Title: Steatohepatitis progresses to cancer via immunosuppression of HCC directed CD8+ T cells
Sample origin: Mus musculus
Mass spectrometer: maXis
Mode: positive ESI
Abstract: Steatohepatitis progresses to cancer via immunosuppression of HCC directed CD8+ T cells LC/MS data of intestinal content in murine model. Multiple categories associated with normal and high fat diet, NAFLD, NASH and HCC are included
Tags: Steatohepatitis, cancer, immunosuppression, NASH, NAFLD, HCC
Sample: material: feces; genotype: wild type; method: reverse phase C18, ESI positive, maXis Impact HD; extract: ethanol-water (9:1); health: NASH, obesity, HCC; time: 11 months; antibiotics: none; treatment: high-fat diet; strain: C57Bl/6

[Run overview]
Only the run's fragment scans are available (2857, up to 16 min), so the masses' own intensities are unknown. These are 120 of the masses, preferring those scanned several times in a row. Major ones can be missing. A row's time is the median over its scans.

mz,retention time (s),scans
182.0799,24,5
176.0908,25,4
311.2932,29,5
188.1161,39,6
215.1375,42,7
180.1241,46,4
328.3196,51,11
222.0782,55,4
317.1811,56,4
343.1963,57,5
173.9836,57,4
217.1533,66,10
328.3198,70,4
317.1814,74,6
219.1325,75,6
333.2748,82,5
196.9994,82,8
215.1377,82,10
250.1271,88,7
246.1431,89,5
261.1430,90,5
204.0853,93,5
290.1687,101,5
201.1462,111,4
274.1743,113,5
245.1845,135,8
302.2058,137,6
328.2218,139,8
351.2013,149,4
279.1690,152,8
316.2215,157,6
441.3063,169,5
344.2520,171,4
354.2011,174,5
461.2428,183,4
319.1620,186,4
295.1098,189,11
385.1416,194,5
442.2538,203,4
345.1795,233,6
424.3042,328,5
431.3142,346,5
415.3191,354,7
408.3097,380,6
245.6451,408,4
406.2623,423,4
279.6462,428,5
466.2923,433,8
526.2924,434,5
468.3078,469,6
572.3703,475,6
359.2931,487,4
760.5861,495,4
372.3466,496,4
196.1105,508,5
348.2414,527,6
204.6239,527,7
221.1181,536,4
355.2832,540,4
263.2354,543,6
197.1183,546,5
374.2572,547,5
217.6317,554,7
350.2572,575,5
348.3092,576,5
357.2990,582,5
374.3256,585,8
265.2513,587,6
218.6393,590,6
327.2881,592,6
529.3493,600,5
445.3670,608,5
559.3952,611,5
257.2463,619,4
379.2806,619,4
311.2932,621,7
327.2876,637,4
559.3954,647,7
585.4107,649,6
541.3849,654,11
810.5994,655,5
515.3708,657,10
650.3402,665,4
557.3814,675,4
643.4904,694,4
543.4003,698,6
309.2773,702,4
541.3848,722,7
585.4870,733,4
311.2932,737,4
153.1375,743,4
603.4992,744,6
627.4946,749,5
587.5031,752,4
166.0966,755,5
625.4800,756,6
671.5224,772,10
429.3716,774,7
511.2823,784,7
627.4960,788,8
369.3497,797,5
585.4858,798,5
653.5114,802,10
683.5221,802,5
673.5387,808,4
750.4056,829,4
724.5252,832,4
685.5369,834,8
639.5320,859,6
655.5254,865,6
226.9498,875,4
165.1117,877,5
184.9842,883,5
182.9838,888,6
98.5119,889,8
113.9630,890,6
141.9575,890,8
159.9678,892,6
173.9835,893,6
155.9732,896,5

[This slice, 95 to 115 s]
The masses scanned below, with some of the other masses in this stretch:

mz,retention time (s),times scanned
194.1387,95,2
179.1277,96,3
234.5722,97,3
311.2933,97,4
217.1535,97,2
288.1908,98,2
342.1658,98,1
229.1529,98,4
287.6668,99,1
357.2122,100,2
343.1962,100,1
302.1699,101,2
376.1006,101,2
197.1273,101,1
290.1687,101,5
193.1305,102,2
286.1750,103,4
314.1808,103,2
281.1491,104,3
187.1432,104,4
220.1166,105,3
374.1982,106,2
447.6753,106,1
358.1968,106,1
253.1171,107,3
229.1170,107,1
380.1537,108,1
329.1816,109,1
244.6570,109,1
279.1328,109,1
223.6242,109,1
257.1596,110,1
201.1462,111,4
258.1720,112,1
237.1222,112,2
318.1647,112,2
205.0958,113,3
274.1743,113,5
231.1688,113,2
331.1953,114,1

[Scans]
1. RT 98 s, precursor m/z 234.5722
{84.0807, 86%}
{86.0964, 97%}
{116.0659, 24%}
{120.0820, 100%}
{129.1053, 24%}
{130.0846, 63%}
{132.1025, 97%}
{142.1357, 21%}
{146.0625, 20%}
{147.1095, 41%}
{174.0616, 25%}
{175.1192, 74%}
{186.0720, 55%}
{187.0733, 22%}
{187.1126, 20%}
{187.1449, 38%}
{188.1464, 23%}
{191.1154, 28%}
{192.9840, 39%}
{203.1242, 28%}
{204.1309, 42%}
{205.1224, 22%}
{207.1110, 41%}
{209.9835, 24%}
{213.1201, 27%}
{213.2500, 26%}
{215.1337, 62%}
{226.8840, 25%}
No confident formula. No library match.

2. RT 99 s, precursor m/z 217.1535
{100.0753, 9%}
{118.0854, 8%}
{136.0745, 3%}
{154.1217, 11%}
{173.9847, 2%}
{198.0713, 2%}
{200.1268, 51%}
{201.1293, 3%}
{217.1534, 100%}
Likely formula C10H20N2O3 ([M+H]+, ion C10H21N2O3+).
Peak assignments:
100.0753 C5H10NO+
118.0854 C5H12NO2+
136.0745 C8H10NO+
154.1217 C9H16NO+
200.1268 C10H18NO3+
217.1534 C10H21N2O3+ precursor
Ranked candidates for C10H20N2O3 [M+H]+:
2-(5-aminopentanoylamino)-3-methylbutanoic acid, CC(C)C(NC(=O)CCCCN)C(=O)O (0.34)
something else (0.66)

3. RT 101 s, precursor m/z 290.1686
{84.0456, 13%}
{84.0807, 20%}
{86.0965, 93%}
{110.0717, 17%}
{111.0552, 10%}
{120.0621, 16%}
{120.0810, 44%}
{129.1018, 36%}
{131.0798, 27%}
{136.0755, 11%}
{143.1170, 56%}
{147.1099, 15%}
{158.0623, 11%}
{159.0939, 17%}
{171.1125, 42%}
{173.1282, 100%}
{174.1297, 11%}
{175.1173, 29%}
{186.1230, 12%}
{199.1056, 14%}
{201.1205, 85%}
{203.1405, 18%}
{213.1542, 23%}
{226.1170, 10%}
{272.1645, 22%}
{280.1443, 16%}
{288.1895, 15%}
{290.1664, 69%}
Likely formula C12H23N3O5 ([M+H]+, ion C12H24N3O5+).
Peak assignments:
84.0456 C4H6NO+
84.0807 C5H10N+
86.0965 C5H12N+
110.0717 C5H8N3+
111.0552 C5H7N2O+
120.0810 C8H10N+
129.1018 C6H13N2O+
131.0798 C5H11N2O2+
136.0755 C8H10NO+
143.1170 C7H15N2O+
171.1125 C8H15N2O2+
173.1282 C8H17N2O2+
186.1230 C8H16N3O2+
199.1056 C9H15N2O3+
201.1205 C9H17N2O3+
226.1170 C10H16N3O3+
290.1664 C12H24N3O5+ precursor

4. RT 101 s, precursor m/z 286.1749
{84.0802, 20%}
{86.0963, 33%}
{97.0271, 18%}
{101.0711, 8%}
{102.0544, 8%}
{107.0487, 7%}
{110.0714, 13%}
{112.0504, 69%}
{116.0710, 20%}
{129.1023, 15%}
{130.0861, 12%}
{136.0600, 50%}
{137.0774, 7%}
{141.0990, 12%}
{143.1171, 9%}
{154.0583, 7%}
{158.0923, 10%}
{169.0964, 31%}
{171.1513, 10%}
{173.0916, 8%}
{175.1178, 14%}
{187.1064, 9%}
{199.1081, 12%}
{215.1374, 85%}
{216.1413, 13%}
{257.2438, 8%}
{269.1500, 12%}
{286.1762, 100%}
Best ion formula, uncertain: C13H24N3O4+.
Peak assignments:
84.0802 C5H10N+
86.0963 C5H12N+
97.0271 C5H5O2+
101.0711 C4H9N2O+
102.0544 C4H8NO2+
107.0487 C7H7O+
110.0714 C5H8N3+
112.0504 C4H6N3O+
116.0710 C5H10NO2+
129.1023 C6H13N2O+
130.0861 C6H12NO2+
136.0600 C4H10NO4+
143.1171 C7H15N2O+
158.0923 C6H12N3O2+
169.0964 C8H13N2O2+
173.0916 C7H13N2O3+
187.1064 C8H15N2O3+
199.1081 C9H15N2O3+
215.1374 C10H19N2O3+
269.1500 C13H21N2O4+
286.1762 C13H24N3O4+ precursor

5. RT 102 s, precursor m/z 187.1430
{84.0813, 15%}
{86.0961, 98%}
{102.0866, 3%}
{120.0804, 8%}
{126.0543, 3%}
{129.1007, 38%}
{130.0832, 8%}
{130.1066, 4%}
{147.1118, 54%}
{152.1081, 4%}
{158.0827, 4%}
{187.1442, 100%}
The ion is C9H19N2O2+.
Peak assignments:
84.0813 C5H10N+
86.0961 C5H12N+
120.0804 C8H10N+
129.1007 C6H13N2O+
147.1118 C6H15N2O2+
187.1442 C9H19N2O2+ precursor

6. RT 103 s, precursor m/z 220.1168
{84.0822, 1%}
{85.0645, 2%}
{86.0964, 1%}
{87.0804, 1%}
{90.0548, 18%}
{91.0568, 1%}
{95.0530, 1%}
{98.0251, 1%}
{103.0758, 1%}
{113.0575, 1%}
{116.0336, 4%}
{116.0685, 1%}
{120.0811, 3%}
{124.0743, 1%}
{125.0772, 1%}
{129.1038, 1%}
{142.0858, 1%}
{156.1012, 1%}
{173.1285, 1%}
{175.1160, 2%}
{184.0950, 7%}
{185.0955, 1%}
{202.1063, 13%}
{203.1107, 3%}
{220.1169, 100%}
[M+H]+ of C9H17NO5. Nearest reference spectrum pantothenic acid, CC(C)(CO)C(O)C(=O)NCCC(=O)O; the fit is partial, so an isomer is as likely.
Peak assignments:
85.0645 C5H9O+
87.0804 C5H11O+
90.0548 C3H8NO2+
103.0758 C5H11O2+
113.0575 C6H9O2+
116.0336 C4H6NO3+
124.0743 C7H10NO+
142.0858 C7H12NO2+
156.1012 C8H14NO2+
184.0950 C9H14NO3+
202.1063 C9H16NO4+
220.1169 C9H18NO5+ precursor

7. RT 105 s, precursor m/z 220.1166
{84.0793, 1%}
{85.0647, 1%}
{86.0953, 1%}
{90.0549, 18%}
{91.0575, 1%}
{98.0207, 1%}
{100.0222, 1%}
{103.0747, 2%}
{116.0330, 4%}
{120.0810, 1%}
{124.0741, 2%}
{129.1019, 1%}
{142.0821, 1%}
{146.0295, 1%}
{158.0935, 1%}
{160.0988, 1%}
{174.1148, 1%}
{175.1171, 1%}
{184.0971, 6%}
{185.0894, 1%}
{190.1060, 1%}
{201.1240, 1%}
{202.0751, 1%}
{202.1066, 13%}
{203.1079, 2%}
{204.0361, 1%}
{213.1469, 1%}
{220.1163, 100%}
[M+H]+ of C9H17NO5. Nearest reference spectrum pantothenic acid, CC(C)(CO)C(O)C(=O)NCCC(=O)O; the fit is partial, so an isomer is as likely.
Peak assignments:
85.0647 C5H9O+
90.0549 C3H8NO2+
103.0747 C5H11O2+
116.0330 C4H6NO3+
124.0741 C7H10NO+
184.0971 C9H14NO3+
202.1066 C9H16NO4+
220.1163 C9H18NO5+ precursor

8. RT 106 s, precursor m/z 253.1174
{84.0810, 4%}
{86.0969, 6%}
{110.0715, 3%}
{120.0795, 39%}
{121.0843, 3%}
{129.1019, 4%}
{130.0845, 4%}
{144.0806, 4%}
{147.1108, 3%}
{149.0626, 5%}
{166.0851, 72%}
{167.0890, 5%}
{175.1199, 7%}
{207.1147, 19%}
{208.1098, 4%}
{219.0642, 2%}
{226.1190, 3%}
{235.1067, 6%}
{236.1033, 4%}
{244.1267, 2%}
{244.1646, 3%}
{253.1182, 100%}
Formula C12H16N2O4, ion [M+H]+. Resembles Ser-phe (c1ccccc1CC(NC(=O)C(N)CO)C(=O)O) but not peak for peak; possibly an isomer.
Peak assignments:
84.0810 C5H10N+
86.0969 C5H12N+
120.0795 C8H10N+
129.1019 C6H13N2O+
130.0845 C6H12NO2+
144.0806 C10H10N+
166.0851 C9H12NO2+
235.1067 C12H15N2O3+
253.1182 C12H17N2O4+ precursor

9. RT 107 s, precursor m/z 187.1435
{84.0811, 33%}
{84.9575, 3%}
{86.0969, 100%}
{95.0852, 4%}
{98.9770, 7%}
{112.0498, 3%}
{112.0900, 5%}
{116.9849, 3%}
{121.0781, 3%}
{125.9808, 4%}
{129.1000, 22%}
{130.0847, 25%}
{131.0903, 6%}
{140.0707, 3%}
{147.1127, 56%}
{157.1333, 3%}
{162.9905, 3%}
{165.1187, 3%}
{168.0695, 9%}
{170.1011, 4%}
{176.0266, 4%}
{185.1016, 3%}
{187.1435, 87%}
The ion is C9H19N2O2+.
Peak assignments:
84.0811 C5H10N+
86.0969 C5H12N+
129.1000 C6H13N2O+
130.0847 C6H12NO2+
147.1127 C6H15N2O2+
187.1435 C9H19N2O2+ precursor

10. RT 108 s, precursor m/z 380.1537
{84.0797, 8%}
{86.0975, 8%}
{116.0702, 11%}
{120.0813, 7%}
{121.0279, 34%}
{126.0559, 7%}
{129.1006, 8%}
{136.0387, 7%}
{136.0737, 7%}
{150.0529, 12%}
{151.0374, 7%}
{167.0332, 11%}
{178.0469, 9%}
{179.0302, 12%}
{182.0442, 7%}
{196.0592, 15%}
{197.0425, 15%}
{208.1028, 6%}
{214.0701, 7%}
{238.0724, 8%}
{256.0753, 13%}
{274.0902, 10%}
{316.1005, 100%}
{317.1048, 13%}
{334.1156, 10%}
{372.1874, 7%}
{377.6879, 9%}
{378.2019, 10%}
By mass alone: 126.0559 C6H8NO2+, 116.0702 C5H10NO2+, 86.0975 C5H12N+, 84.0797 C5H10N+. No confident formula. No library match.

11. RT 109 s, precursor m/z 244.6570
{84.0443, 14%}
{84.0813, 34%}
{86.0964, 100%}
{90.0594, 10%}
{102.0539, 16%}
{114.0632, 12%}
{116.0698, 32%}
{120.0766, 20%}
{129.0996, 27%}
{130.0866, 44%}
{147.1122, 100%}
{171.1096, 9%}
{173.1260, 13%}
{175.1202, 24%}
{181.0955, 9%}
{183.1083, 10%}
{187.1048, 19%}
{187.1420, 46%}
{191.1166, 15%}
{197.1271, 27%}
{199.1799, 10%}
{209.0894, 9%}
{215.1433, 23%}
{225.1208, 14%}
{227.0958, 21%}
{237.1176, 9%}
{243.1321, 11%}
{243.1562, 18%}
No confident formula. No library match.

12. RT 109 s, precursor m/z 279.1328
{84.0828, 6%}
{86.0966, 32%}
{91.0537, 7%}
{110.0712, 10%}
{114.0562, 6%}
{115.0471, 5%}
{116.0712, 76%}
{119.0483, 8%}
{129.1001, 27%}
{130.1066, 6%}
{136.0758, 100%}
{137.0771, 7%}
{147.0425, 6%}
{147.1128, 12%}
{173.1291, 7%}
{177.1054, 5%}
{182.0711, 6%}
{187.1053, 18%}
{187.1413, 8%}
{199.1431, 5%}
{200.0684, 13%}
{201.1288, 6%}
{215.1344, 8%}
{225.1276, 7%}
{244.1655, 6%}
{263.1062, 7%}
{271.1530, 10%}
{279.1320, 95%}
[M+H]+ of C14H18N2O4; a weak lead is tyrosyl-proline, NC(Cc1ccc(O)cc1)C(=O)N1CCCC1C(=O)O or something close to it.
Peak assignments:
86.0966 C5H12N+
91.0537 C7H7+
114.0562 C5H8NO2+
116.0712 C5H10NO2+
119.0483 C8H7O+
129.1001 C6H13N2O+
136.0758 C8H10NO+
147.0425 C9H7O2+
147.1128 C6H15N2O2+
187.1053 C8H15N2O3+
200.0684 C12H10NO2+
279.1320 C14H19N2O4+ precursor
Ranked candidates for C14H18N2O4 [M+H]+:
tyrosyl-proline, NC(Cc1ccc(O)cc1)C(=O)N1CCCC1C(=O)O (0.43)
something else (0.57)

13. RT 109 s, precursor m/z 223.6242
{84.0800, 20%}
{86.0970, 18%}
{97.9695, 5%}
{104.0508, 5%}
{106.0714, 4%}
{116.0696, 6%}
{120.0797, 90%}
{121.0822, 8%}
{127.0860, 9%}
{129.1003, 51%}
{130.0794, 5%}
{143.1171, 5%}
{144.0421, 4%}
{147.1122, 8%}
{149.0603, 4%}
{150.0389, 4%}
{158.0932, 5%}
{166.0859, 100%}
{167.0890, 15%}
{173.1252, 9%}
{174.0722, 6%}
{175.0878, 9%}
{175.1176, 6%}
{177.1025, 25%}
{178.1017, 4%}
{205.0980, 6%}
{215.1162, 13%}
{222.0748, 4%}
No confident formula. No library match.

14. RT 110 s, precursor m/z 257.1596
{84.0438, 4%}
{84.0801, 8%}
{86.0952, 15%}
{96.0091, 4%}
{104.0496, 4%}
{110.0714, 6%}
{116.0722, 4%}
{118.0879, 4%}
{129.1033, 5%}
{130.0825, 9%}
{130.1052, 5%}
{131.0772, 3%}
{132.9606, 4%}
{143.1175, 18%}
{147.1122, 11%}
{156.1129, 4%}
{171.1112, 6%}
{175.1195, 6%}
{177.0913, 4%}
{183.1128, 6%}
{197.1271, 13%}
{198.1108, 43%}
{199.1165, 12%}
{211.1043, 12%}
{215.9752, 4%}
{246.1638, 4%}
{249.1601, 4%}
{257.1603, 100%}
Likely formula C11H20N4O3 ([M+H]+, ion C11H21N4O3+). This scan alone may not settle the call.
Peak assignments:
84.0438 C4H6NO+
84.0801 C5H10N+
86.0952 C5H12N+
96.0091 C4H2NO2+
104.0496 C7H6N+
110.0714 C5H8N3+
129.1033 C6H13N2O+
143.1175 C7H15N2O+
147.1122 C6H15N2O2+
156.1129 C7H14N3O+
171.1112 C8H15N2O2+
183.1128 C9H15N2O2+
197.1271 C10H17N2O2+
198.1108 C10H16NO3+
257.1603 C11H21N4O3+ precursor
Ranked candidates for C11H20N4O3 [M+H]+:
N=C(N)NCCCCC(=O)N1CCCC1C(=O)O (in silico) (0.10)
something else (0.90)

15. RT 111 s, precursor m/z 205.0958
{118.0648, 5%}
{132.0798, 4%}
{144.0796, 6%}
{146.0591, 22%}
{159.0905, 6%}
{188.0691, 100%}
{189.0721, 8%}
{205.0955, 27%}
[M+H]+, C11H12N2O2, NC(Cc1c[nH]c2ccccc12)C(=O)O, Tryptophan [level 2] Alternative with the same formula: O=C(O)CNCc1c[nH]c2ccccc12.
Peak assignments:
118.0648 C8H8N+
132.0798 C9H10N+
144.0796 C10H10N+
146.0591 C9H8NO+
159.0905 C10H11N2+
188.0691 C11H10NO2+
205.0955 C11H13N2O2+ precursor

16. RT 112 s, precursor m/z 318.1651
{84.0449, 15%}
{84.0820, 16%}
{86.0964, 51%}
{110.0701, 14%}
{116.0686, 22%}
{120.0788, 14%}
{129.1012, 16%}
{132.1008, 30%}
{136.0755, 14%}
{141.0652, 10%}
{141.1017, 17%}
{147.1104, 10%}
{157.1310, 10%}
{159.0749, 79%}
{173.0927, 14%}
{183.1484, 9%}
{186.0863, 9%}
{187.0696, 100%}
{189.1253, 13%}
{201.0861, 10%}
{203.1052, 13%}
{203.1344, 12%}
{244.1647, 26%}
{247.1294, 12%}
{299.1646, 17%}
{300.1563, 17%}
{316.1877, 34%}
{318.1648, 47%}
Likely formula C13H23N3O6 ([M+H]+, ion C13H24N3O6+).
Peak assignments:
84.0449 C4H6NO+
84.0820 C5H10N+
86.0964 C5H12N+
110.0701 C5H8N3+
116.0686 C5H10NO2+
120.0788 C8H10N+
129.1012 C6H13N2O+
132.1008 C6H14NO2+
136.0755 C8H10NO+
141.0652 C6H9N2O2+
141.1017 C7H13N2O+
159.0749 C6H11N2O3+
173.0927 C7H13N2O3+
183.1484 C10H19N2O+
186.0863 C7H12N3O3+
187.0696 C7H11N2O4+
201.0861 C8H13N2O4+
244.1647 C11H22N3O3+
247.1294 C10H19N2O5+
300.1563 C13H22N3O5+
318.1648 C13H24N3O6+ precursor

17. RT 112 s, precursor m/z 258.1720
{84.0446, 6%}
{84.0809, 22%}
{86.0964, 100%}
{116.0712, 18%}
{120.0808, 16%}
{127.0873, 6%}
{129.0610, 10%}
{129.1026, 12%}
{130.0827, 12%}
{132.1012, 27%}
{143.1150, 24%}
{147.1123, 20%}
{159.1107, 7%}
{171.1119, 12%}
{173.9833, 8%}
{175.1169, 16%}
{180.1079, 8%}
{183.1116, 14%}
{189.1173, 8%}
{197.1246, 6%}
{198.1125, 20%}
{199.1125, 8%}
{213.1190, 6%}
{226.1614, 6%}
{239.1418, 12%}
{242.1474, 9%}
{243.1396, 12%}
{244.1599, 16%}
By mass alone: 116.0712 C5H10NO2+, 86.0964 C5H12N+, 84.0809 C5H10N+, 84.0446 C4H6NO+. Commonly read as 86.0964 (leucine or isoleucine immonium), 84.0809 (lysine or pipecolate immonium), though other structures fit. No confident formula. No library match.

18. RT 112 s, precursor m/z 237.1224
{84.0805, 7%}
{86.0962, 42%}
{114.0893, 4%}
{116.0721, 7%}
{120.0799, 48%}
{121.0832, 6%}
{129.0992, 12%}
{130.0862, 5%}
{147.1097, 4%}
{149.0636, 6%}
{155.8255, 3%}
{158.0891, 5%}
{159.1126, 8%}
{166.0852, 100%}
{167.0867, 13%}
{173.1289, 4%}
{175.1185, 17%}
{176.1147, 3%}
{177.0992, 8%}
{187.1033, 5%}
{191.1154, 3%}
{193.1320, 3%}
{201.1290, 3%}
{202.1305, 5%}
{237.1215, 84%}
Likely formula C12H16N2O3 ([M+H]+, ion C12H17N2O3+).
Peak assignments:
84.0805 C5H10N+
86.0962 C5H12N+
120.0799 C8H10N+
130.0862 C6H12NO2+
166.0852 C9H12NO2+
237.1215 C12H17N2O3+ precursor
Ranked candidates for C12H16N2O3 [M+H]+:
Ala-phe, CC(N)C(=O)NC(Cc1ccccc1)C(=O)O (0.26)
beta-Ala-Phe, NCCC(=O)NC(Cc1ccccc1)C(=O)O (0.05)
2-[[2-(methylamino)acetyl]amino]-3-phenylpropanoic acid, CNCC(=O)NC(Cc1ccccc1)C(=O)O (in silico) (0.03)
something else (0.66)

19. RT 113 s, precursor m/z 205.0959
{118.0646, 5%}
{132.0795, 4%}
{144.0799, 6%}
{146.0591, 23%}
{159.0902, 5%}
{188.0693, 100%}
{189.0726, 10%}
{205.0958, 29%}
[M+H]+, C11H12N2O2, NC(Cc1c[nH]c2ccccc12)C(=O)O, Tryptophan [level 2] The isomer O=C(O)CNCc1c[nH]c2ccccc12 fits about as well.
Peak assignments:
118.0646 C8H8N+
132.0795 C9H10N+
144.0799 C10H10N+
146.0591 C9H8NO+
159.0902 C10H11N2+
188.0693 C11H10NO2+
205.0958 C11H13N2O2+ precursor

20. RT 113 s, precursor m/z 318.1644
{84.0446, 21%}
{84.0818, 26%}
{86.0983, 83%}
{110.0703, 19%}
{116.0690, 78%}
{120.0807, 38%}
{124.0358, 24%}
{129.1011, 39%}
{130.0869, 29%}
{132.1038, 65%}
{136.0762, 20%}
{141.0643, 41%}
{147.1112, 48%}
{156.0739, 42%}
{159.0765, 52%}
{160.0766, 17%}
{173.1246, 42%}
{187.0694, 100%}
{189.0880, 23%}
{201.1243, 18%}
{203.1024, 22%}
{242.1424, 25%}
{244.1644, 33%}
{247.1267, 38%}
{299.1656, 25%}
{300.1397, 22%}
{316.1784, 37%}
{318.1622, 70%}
Likely formula C13H23N3O6 ([M+H]+, ion C13H24N3O6+). This scan alone may not settle the call.
Peak assignments:
84.0446 C4H6NO+
84.0818 C5H10N+
110.0703 C5H8N3+
116.0690 C5H10NO2+
120.0807 C8H10N+
129.1011 C6H13N2O+
130.0869 C6H12NO2+
136.0762 C8H10NO+
141.0643 C6H9N2O2+
147.1112 C6H15N2O2+
159.0765 C6H11N2O3+
160.0766 C10H10NO+
187.0694 C7H11N2O4+
189.0880 C7H13N2O4+
201.1243 C9H17N2O3+
203.1024 C8H15N2O4+
244.1644 C11H22N3O3+
247.1267 C10H19N2O5+
318.1622 C13H24N3O6+ precursor
Ranked candidates for C13H23N3O6 [M+H]+:
Ala-Asp-Ile, CCC(C)C(NC(=O)C(CC(=O)O)NC(=O)C(C)N)C(=O)O (0.11)
Gly-Glu-Ile, CCC(C)C(NC(=O)C(CCC(=O)O)NC(=O)CN)C(=O)O (0.08)
Gly-Glu-Leu, CC(C)CC(NC(=O)C(CCC(=O)O)NC(=O)CN)C(=O)O (0.07)
Glu-Gly-Ile, CCC(C)C(NC(=O)CNC(=O)C(N)CCC(=O)O)C(=O)O (0.06)
Ala-Asp-Leu, CC(C)CC(NC(=O)C(CC(=O)O)NC(=O)C(C)N)C(=O)O (0.05)
something else (0.63)

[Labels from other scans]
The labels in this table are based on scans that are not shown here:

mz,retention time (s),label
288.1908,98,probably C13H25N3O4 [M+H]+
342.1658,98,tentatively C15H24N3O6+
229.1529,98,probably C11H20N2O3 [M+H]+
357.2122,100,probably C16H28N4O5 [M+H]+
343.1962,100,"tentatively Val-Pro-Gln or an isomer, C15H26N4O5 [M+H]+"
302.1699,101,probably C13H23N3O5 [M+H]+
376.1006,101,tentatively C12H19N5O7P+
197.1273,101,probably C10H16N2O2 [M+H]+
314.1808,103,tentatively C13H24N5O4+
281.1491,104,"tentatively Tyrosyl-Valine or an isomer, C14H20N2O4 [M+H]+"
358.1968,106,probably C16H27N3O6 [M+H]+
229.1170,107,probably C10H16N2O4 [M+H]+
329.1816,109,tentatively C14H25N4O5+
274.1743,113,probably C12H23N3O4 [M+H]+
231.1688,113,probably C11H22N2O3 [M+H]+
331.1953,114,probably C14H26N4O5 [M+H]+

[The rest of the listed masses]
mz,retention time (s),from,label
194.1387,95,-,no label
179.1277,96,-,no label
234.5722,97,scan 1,no label
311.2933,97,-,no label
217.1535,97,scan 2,probably C10H20N2O3 [M+H]+
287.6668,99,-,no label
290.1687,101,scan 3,probably C12H23N3O5 [M+H]+
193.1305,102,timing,probably [M+H-2H2O]+ of the molecule that gives 229.1529 (C11H20N2O3)
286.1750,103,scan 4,tentatively C13H24N3O4+
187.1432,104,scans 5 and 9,C9H19N2O2+
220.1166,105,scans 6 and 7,"tentatively pantothenic acid or an isomer, C9H17NO5 [M+H]+"
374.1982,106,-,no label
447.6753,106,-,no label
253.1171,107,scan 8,"tentatively Ser-phe or an isomer, C12H16N2O4 [M+H]+"
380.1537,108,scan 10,no label
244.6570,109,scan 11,no label
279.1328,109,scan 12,"tentatively tyrosyl-proline or an isomer, C14H18N2O4 [M+H]+"
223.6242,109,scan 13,no label
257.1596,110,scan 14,probably C11H20N4O3 [M+H]+
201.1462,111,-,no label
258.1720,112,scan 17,no label
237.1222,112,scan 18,probably C12H16N2O3 [M+H]+
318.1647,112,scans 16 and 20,probably C13H23N3O6 [M+H]+
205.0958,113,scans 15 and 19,"putatively Tryptophan or an isomer, C11H12N2O2 [M+H]+"

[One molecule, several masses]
- At 98 s, 2 masses probably come from one molecule, C11H20N2O3: 229.1529 [M+H]+ and 193.1305 [M+H-2H2O]+.